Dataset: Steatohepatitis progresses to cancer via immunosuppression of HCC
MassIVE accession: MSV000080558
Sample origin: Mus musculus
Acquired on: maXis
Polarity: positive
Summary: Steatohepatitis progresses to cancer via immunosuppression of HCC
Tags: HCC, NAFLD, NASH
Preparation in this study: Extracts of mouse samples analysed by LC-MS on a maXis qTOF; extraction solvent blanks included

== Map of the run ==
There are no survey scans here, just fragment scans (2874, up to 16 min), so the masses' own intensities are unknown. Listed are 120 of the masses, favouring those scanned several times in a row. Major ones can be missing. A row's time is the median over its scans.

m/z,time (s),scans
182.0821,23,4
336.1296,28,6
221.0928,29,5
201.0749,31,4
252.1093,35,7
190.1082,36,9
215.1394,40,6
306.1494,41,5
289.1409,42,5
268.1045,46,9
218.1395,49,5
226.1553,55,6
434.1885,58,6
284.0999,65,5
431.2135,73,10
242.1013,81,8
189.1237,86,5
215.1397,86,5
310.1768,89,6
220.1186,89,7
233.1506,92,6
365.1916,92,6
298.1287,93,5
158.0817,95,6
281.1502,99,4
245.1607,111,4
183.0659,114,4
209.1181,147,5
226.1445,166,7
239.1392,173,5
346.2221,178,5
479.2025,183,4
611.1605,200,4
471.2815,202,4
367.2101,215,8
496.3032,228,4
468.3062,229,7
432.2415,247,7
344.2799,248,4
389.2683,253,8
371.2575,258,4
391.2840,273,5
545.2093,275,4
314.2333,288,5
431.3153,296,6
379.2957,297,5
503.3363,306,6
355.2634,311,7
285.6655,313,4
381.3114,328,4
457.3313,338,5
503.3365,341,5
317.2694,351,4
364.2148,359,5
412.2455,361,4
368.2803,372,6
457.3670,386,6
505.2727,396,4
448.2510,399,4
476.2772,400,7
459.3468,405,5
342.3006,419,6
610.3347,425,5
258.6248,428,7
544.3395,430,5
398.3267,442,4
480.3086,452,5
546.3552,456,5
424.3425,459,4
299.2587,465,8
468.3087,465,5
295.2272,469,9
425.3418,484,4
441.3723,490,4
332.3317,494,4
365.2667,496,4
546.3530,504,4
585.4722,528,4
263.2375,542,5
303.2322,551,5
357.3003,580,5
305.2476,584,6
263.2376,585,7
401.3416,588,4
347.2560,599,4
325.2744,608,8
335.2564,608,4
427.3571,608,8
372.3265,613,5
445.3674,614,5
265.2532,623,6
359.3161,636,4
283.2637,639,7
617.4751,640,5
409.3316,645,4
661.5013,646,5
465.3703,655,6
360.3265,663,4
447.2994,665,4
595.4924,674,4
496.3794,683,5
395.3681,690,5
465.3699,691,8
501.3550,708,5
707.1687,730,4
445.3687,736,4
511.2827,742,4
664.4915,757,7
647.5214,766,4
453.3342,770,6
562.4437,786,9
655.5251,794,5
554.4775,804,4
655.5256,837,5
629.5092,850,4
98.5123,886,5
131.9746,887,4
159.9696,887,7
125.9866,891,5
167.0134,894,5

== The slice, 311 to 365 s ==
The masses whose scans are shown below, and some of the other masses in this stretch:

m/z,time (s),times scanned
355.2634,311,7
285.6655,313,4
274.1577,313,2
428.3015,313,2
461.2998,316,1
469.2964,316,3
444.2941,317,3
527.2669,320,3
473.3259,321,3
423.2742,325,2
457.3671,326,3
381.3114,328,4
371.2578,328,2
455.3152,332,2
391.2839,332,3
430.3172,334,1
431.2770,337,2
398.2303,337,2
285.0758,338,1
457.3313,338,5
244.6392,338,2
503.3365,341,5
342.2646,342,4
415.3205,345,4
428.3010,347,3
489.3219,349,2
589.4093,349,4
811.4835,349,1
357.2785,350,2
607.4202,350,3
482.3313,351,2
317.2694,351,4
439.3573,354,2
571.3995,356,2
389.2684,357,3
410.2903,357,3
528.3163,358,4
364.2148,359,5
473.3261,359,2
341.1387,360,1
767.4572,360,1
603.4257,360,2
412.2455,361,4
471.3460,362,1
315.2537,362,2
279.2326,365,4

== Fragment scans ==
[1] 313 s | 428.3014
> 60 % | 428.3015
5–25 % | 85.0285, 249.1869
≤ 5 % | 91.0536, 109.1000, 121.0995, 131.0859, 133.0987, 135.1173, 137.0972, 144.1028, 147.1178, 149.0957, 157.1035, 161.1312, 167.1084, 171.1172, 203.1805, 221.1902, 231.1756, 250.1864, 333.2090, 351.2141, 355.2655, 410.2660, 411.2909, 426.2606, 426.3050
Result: [M+H]+ of CAR 16:2;O2, C23H41NO6 (rule-based lipid annotation).
Annotated peaks:
- 85.0285 C4H5O2+
- 91.0536 C7H7+
- 131.0859 C10H11+
- 135.1173 C10H15+
- 137.0972 C9H13O+
- 144.1028 C7H14NO2+
- 147.1178 C11H15+
- 149.0957 C10H13O+
- 171.1172 C13H15+
- 203.1805 C15H23+
- 221.1902 C15H25O+
- 231.1756 C16H23O+
- 249.1869 C16H25O2+
- 333.2090 C20H29O4+
- 428.3015 C23H42NO6+ (precursor)

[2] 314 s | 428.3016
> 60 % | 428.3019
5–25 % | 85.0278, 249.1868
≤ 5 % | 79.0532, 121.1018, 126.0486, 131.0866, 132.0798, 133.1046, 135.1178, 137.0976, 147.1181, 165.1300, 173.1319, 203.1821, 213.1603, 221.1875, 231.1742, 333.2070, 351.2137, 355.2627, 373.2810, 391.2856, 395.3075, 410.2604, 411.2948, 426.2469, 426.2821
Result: Level 3: CAR 16:2;O2 | C23H41NO6 | [M+H]+.
Annotated peaks:
- 85.0278 C4H5O2+
- 121.1018 C9H13+
- 131.0866 C10H11+
- 135.1178 C10H15+
- 147.1181 C11H15+
- 173.1319 C13H17+
- 231.1742 C16H23O+
- 249.1868 C16H25O2+
- 333.2070 C20H29O4+
- 428.3019 C23H42NO6+ (precursor)

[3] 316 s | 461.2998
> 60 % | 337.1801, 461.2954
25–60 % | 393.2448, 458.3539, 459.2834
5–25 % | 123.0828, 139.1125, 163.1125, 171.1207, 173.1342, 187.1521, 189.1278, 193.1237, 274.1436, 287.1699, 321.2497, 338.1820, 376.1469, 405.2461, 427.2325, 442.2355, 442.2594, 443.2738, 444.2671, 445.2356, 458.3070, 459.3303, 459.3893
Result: Fragments with one fitting formula: 163.1125 C11H15O+, 139.1125 C9H15O+. No confident formula. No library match.

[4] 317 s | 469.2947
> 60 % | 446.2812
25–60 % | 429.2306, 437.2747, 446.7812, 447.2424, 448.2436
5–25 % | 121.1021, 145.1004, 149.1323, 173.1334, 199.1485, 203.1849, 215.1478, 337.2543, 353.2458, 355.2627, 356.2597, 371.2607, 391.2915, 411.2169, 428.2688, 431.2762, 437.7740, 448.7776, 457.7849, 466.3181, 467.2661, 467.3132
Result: Tentative composition C29H41O5+. Another ion of the same compound would help confirm this. Much of the strong signal is not assigned to this ion.

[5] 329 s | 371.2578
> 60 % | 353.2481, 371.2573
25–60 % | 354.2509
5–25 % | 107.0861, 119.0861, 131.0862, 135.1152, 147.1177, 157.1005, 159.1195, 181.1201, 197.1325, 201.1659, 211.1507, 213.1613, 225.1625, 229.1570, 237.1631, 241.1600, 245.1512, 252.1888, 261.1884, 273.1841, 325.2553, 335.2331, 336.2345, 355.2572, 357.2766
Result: Ion formula C24H35O3+; adduct and structure open.
Annotated peaks:
- 107.0861 C8H11+
- 119.0861 C9H11+
- 131.0862 C10H11+
- 147.1177 C11H15+
- 157.1005 C12H13+
- 197.1325 C15H17+
- 237.1631 C18H21+
- 241.1600 C17H21O+
- 252.1888 C19H24+•
- 273.1841 C18H25O2+ loss of C6H10O
- 325.2553 C23H33O+ loss of CH2O2
- 353.2481 C24H33O2+ loss of H2O
- 371.2573 C24H35O3+ (precursor)

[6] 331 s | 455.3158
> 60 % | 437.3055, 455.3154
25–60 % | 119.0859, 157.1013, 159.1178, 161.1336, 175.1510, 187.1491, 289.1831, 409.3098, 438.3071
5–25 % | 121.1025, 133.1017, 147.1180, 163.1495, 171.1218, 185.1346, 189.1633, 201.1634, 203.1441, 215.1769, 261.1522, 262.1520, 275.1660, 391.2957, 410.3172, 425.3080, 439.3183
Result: Ion formula C29H43O4+; adduct and structure open.
Annotated peaks:
- 119.0859 C9H11+
- 121.1025 C9H13+
- 133.1017 C10H13+
- 147.1180 C11H15+
- 157.1013 C12H13+
- 159.1178 C12H15+
- 161.1336 C12H17+
- 163.1495 C12H19+
- 187.1491 C14H19+
- 189.1633 C14H21+
- 201.1634 C15H21+
- 203.1441 C14H19O+
- 275.1660 C17H23O3+
- 409.3098 C28H41O2+ loss of CH2O2
- 410.3172 C28H42O2+•
- 425.3080 C28H41O3+ loss of CH2O
- 437.3055 C29H41O3+ loss of H2O
- 455.3154 C29H43O4+ (precursor)

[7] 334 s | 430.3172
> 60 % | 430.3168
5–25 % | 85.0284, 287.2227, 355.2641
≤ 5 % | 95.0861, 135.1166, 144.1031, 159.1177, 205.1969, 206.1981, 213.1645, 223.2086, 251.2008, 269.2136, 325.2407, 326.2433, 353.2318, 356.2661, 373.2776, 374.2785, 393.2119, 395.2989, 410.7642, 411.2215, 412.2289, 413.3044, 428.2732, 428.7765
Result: acylcarnitine; CAR 16:1;O2; C23H43NO6; [M+H]+.
Annotated peaks:
- 85.0284 C4H5O2+
- 95.0861 C7H11+
- 135.1166 C10H15+
- 144.1031 C7H14NO2+
- 159.1177 C12H15+
- 213.1645 C16H21+
- 251.2008 C16H27O2+
- 287.2227 C16H31O4+
- 325.2407 C22H31NO+•
- 353.2318 C20H33O5+
- 430.3168 C23H44NO6+ (precursor)

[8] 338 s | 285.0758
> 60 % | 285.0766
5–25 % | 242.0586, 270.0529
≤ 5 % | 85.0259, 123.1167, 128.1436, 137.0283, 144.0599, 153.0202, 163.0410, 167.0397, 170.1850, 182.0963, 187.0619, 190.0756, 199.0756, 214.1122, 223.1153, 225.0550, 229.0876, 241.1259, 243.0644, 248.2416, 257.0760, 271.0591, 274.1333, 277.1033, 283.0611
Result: Ion formula C16H13O5+; adduct and structure open.
Chance of each structure for C16H12O5 [M+H]+:
- Prunetin, COc1cc(O)c2c(=O)c(-c3ccc(O)cc3)coc2c1 (0.22)
- Genkwanin, COc1cc(O)c2c(=O)cc(-c3ccc(O)cc3)oc2c1 (0.10)
- Acacetin, COc1ccc(-c2cc(=O)c3c(O)cc(O)cc3o2)cc1 (0.06)
- not listed (0.62)
Annotated peaks:
- 199.0756 C13H11O2+ loss of C3H2O3
- 225.0550 C14H9O3+ loss of C2H4O2
- 229.0876 C14H13O3+ loss of C2O2
- 242.0586 C14H10O4+•
- 270.0529 C15H10O5+•
- 285.0766 C16H13O5+ (precursor)

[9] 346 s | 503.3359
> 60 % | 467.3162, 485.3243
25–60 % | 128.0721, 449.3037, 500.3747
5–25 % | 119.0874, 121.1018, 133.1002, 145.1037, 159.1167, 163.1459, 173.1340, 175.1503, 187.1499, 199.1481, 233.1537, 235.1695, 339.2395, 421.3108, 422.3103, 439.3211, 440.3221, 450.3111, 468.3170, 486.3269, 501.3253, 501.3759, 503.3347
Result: Ion formula C30H47O6+; adduct and structure open.
Annotated peaks:
- 121.1018 C9H13+
- 159.1167 C12H15+
- 173.1340 C13H17+
- 199.1481 C15H19+
- 233.1537 C15H21O2+
- 235.1695 C15H23O2+
- 421.3108 C29H41O2+
- 439.3211 C29H43O3+ loss of CH2O2 + H2O
- 449.3037 C30H41O3+ loss of 3 H2O
- 450.3111 C30H42O3+•
- 467.3162 C30H43O4+ loss of 2 H2O
- 485.3243 C30H45O5+ loss of H2O
- 503.3347 C30H47O6+ (precursor)

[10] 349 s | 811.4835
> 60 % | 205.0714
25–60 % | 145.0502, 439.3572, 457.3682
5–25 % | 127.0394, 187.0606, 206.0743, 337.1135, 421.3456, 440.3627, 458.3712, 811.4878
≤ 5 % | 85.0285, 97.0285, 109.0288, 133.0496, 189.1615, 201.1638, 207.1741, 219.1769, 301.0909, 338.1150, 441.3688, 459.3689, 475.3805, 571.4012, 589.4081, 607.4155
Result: Likely formula C43H70O14 ([M+H]+, ion C43H71O14+).
Annotated peaks:
- 109.0288 C6H5O2+
- 127.0394 C6H7O3+
- 145.0502 C6H9O4+
- 187.0606 C8H11O5+
- 205.0714 C8H13O6+
- 337.1135 C13H21O10+
- 421.3456 C30H45O+
- 439.3572 C30H47O2+
- 457.3682 C30H49O3+
- 811.4878 C43H71O14+ (precursor)

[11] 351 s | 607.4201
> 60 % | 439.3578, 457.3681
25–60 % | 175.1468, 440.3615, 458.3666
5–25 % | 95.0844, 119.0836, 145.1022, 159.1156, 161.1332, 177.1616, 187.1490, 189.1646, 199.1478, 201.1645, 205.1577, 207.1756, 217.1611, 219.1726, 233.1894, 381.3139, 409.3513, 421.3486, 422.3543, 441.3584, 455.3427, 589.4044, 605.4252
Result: Likely formula C35H58O8 ([M+H]+, ion C35H59O8+). Likely class: Prenol lipids.
Annotated peaks:
- 145.1022 C11H13+
- 161.1332 C12H17+
- 187.1490 C14H19+
- 189.1646 C14H21+
- 199.1478 C15H19+
- 201.1645 C15H21+
- 207.1756 C14H23O+
- 233.1894 C16H25O+
- 381.3139 C27H41O+
- 422.3543 C30H46O+•
- 439.3578 C30H47O2+
- 441.3584 C26H49O5+
- 457.3681 C30H49O3+

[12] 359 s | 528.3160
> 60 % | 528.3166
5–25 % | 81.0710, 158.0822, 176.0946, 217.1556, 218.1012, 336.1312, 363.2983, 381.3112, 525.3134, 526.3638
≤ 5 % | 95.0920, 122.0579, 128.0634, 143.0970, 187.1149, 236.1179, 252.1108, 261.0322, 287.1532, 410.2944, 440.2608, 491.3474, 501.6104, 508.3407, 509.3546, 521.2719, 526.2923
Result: Fragments with one fitting formula: 158.0822 C7H12NO3+, 81.0710 C6H9+. No confident formula. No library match.

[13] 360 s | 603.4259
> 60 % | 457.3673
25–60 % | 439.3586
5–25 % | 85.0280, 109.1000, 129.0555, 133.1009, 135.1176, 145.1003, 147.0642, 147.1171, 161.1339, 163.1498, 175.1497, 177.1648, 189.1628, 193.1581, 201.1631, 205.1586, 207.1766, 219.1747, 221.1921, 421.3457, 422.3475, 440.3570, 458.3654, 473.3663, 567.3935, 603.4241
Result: Likely formula C36H58O7 ([M+H]+, ion C36H59O7+). Likely class: Prenol lipids.
Annotated peaks:
- 85.0280 C4H5O2+
- 129.0555 C6H9O3+
- 133.1009 C10H13+
- 135.1176 C10H15+
- 147.1171 C11H15+
- 175.1497 C13H19+
- 177.1648 C13H21+
- 193.1581 C13H21O+
- 201.1631 C15H21+
- 205.1586 C14H21O+
- 219.1747 C15H23O+
- 421.3457 C30H45O+
- 439.3586 C30H47O2+
- 457.3673 C30H49O3+
- 473.3663 C30H49O4+
- 603.4241 C36H59O7+ (precursor)

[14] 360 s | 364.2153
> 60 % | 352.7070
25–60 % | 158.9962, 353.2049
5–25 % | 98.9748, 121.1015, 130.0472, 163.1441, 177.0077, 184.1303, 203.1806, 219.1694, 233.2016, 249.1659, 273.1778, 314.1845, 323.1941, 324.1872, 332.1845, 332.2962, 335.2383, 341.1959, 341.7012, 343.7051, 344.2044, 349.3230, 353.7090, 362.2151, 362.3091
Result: Fragments with one fitting formula: 163.1441 C7H19N2O2+, 121.1015 C9H13+. No confident formula. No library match.

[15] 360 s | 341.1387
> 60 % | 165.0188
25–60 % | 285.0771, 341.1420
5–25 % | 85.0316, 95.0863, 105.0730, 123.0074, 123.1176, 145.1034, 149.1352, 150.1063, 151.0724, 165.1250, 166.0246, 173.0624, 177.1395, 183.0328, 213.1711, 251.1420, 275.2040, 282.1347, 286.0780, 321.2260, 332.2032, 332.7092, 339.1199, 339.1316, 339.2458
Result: [M+H]+ of C20H20O5; a weak lead is 8-Prenylnaringenin, CC(C)=CCc1c(O)cc(O)c2c1OC(c1ccc(O)cc1)CC2=O or something close to it.
Annotated peaks:
- 95.0863 C7H11+
- 123.1176 C9H15+
- 165.0188 C8H5O4+
- 251.1420 C18H19O+ loss of C2H2O4
- 285.0771 C16H13O5+ loss of C4H8
- 341.1420 C20H21O5+ (precursor)

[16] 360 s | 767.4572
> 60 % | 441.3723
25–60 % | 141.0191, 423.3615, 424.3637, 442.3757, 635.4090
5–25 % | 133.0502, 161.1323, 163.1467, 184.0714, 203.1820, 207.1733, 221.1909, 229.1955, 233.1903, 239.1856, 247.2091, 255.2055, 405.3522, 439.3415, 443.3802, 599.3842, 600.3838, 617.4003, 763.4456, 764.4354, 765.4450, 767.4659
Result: Ion formula C41H67O13+; adduct and structure open.
Chance of each structure for C41H66O13 [M+H]+:
- Soyasaponin IV, CC1(C)CC(O)C2(C)CCC3(C)C(=CCC4C5(C)CCC(OC6OC(C(=O)O)C(O)C(O)C6OC6OCC(O)C(O)C6O)C(C)(CO)C5CCC43C)C2C1 (0.05)
- CC1(C)CC(O)C2(C)CCC3(C)C(=CCC4C5(C)CCC(OC6OC(C(=O)O)C(O)C(O)C6OC6OC(CO)C(O)C6O)C(C)(CO)C5CCC43C)C2C1 (0.05)
- not listed (0.90)
Annotated peaks:
- 133.0502 C5H9O4+
- 141.0191 C6H5O4+
- 161.1323 C12H17+
- 221.1909 C15H25O+
- 229.1955 C17H25+
- 233.1903 C16H25O+
- 405.3522 C30H45+
- 423.3615 C30H47O+
- 439.3415 C26H47O5+
- 441.3723 C30H49O2+
- 599.3842 C32H55O10+
- 600.3838 C39H52O5+•
- 767.4659 C41H67O13+ (precursor)

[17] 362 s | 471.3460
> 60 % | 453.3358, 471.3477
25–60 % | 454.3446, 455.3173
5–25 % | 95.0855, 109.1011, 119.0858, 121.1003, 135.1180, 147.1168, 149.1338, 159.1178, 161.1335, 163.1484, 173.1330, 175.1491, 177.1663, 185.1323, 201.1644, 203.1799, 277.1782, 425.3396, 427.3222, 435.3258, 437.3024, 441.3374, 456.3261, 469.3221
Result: Ion formula C30H47O4+; adduct and structure open.
Annotated peaks:
- 95.0855 C7H11+
- 109.1011 C8H13+
- 119.0858 C9H11+
- 135.1180 C10H15+
- 147.1168 C11H15+
- 149.1338 C11H17+
- 159.1178 C12H15+
- 161.1335 C12H17+
- 163.1484 C12H19+
- 173.1330 C13H17+
- 175.1491 C13H19+
- 185.1323 C14H17+
- 201.1644 C15H21+
- 203.1799 C15H23+
- 425.3396 C29H45O2+ loss of CH2O2
- 427.3222 C28H43O3+ loss of C2H4O
- 435.3258 C30H43O2+ loss of 2 H2O
- 441.3374 C29H45O3+ loss of CH2O
- 453.3358 C30H45O3+ loss of H2O
- 454.3446 C30H46O3+•
- 455.3173 C29H43O4+ loss of CH4
- 456.3261 C29H44O4+•
- 471.3477 C30H47O4+ (precursor)

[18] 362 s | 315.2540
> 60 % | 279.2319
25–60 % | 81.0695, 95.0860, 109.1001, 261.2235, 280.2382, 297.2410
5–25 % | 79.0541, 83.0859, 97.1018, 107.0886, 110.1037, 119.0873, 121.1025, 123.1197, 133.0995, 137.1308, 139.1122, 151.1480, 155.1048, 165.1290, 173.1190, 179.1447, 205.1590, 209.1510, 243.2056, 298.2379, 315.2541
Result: Tentative composition C18H35O4+. Another ion of the same compound would help confirm this.
Annotated peaks:
- 79.0541 C6H7+
- 81.0695 C6H9+
- 83.0859 C6H11+
- 95.0860 C7H11+
- 97.1018 C7H13+
- 121.1025 C9H13+
- 139.1122 C9H15O+
- 151.1480 C11H19+
- 261.2235 C18H29O+ loss of 3 H2O
- 279.2319 C18H31O2+ loss of 2 H2O
- 315.2541 C18H35O4+ (precursor)

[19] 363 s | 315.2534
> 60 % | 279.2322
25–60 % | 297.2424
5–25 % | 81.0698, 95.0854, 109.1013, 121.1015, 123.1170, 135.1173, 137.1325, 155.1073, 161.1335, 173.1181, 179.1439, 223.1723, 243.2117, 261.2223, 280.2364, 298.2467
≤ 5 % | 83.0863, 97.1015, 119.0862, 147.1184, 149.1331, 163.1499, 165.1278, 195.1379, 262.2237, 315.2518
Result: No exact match. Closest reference: FA 18:2;O ([M+H]+ 297.2424), shifted by +18.0106 (+H2O). That gives C18H35O4+. The scaffold is a hypothesis.
Annotated peaks:
- 81.0698 C6H9+
- 83.0863 C6H11+
- 95.0854 C7H11+
- 97.1015 C7H13+
- 109.1013 C8H13+
- 119.0862 C9H11+
- 121.1015 C9H13+
- 123.1170 C9H15+
- 135.1173 C10H15+
- 137.1325 C10H17+
- 149.1331 C11H17+
- 161.1335 C12H17+
- 165.1278 C11H17O+
- 243.2117 C18H27+
- 261.2223 C18H29O+ loss of 3 H2O
- 279.2322 C18H31O2+ loss of 2 H2O
- 297.2424 C18H33O3+ loss of H2O
- 315.2518 C18H35O4+ (precursor)

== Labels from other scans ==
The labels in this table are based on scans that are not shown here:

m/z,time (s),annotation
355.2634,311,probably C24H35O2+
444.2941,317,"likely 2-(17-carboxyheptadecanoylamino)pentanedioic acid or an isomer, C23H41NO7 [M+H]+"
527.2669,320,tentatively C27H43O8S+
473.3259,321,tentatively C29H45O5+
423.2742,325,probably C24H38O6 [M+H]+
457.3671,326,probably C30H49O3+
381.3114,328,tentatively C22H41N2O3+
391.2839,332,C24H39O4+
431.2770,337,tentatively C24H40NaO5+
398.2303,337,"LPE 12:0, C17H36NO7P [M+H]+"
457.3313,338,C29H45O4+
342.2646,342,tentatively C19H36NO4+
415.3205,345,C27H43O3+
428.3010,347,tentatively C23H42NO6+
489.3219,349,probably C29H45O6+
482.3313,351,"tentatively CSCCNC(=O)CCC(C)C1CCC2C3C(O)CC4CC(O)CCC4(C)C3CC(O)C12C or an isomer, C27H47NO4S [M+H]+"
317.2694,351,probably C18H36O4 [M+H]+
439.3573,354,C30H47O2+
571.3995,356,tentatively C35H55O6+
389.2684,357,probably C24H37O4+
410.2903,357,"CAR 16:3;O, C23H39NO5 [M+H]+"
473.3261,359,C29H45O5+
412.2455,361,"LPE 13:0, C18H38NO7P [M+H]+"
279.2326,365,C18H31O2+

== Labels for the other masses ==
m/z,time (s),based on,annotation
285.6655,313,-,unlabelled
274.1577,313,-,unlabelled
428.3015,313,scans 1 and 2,"CAR 16:2;O2, C23H41NO6 [M+H]+"
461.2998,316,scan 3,unlabelled
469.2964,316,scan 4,tentatively C29H41O5+ (the spectrum may be mixed)
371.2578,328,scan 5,C24H35O3+
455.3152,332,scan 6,C29H43O4+
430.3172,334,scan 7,"CAR 16:1;O2, C23H43NO6 [M+H]+"
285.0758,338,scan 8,C16H13O5+
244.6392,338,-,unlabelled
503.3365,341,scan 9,C30H47O6+
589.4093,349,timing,probably [M+H-H2O]+ of the molecule that gives 607.4202 (C35H58O8)
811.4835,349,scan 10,probably C43H70O14 [M+H]+
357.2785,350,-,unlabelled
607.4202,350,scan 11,probably C35H58O8 [M+H]+
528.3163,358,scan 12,unlabelled
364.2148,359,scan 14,unlabelled
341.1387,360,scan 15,"tentatively 8-Prenylnaringenin or an isomer, C20H20O5 [M+H]+"
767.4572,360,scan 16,C41H67O13+
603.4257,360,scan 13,probably C36H58O7 [M+H]+
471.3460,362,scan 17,C30H47O4+
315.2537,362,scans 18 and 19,tentatively C18H35O4+

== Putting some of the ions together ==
- At 350 s, 2 masses probably come from one molecule, C35H58O8: 607.4202 [M+H]+ and 589.4093 [M+H-H2O]+.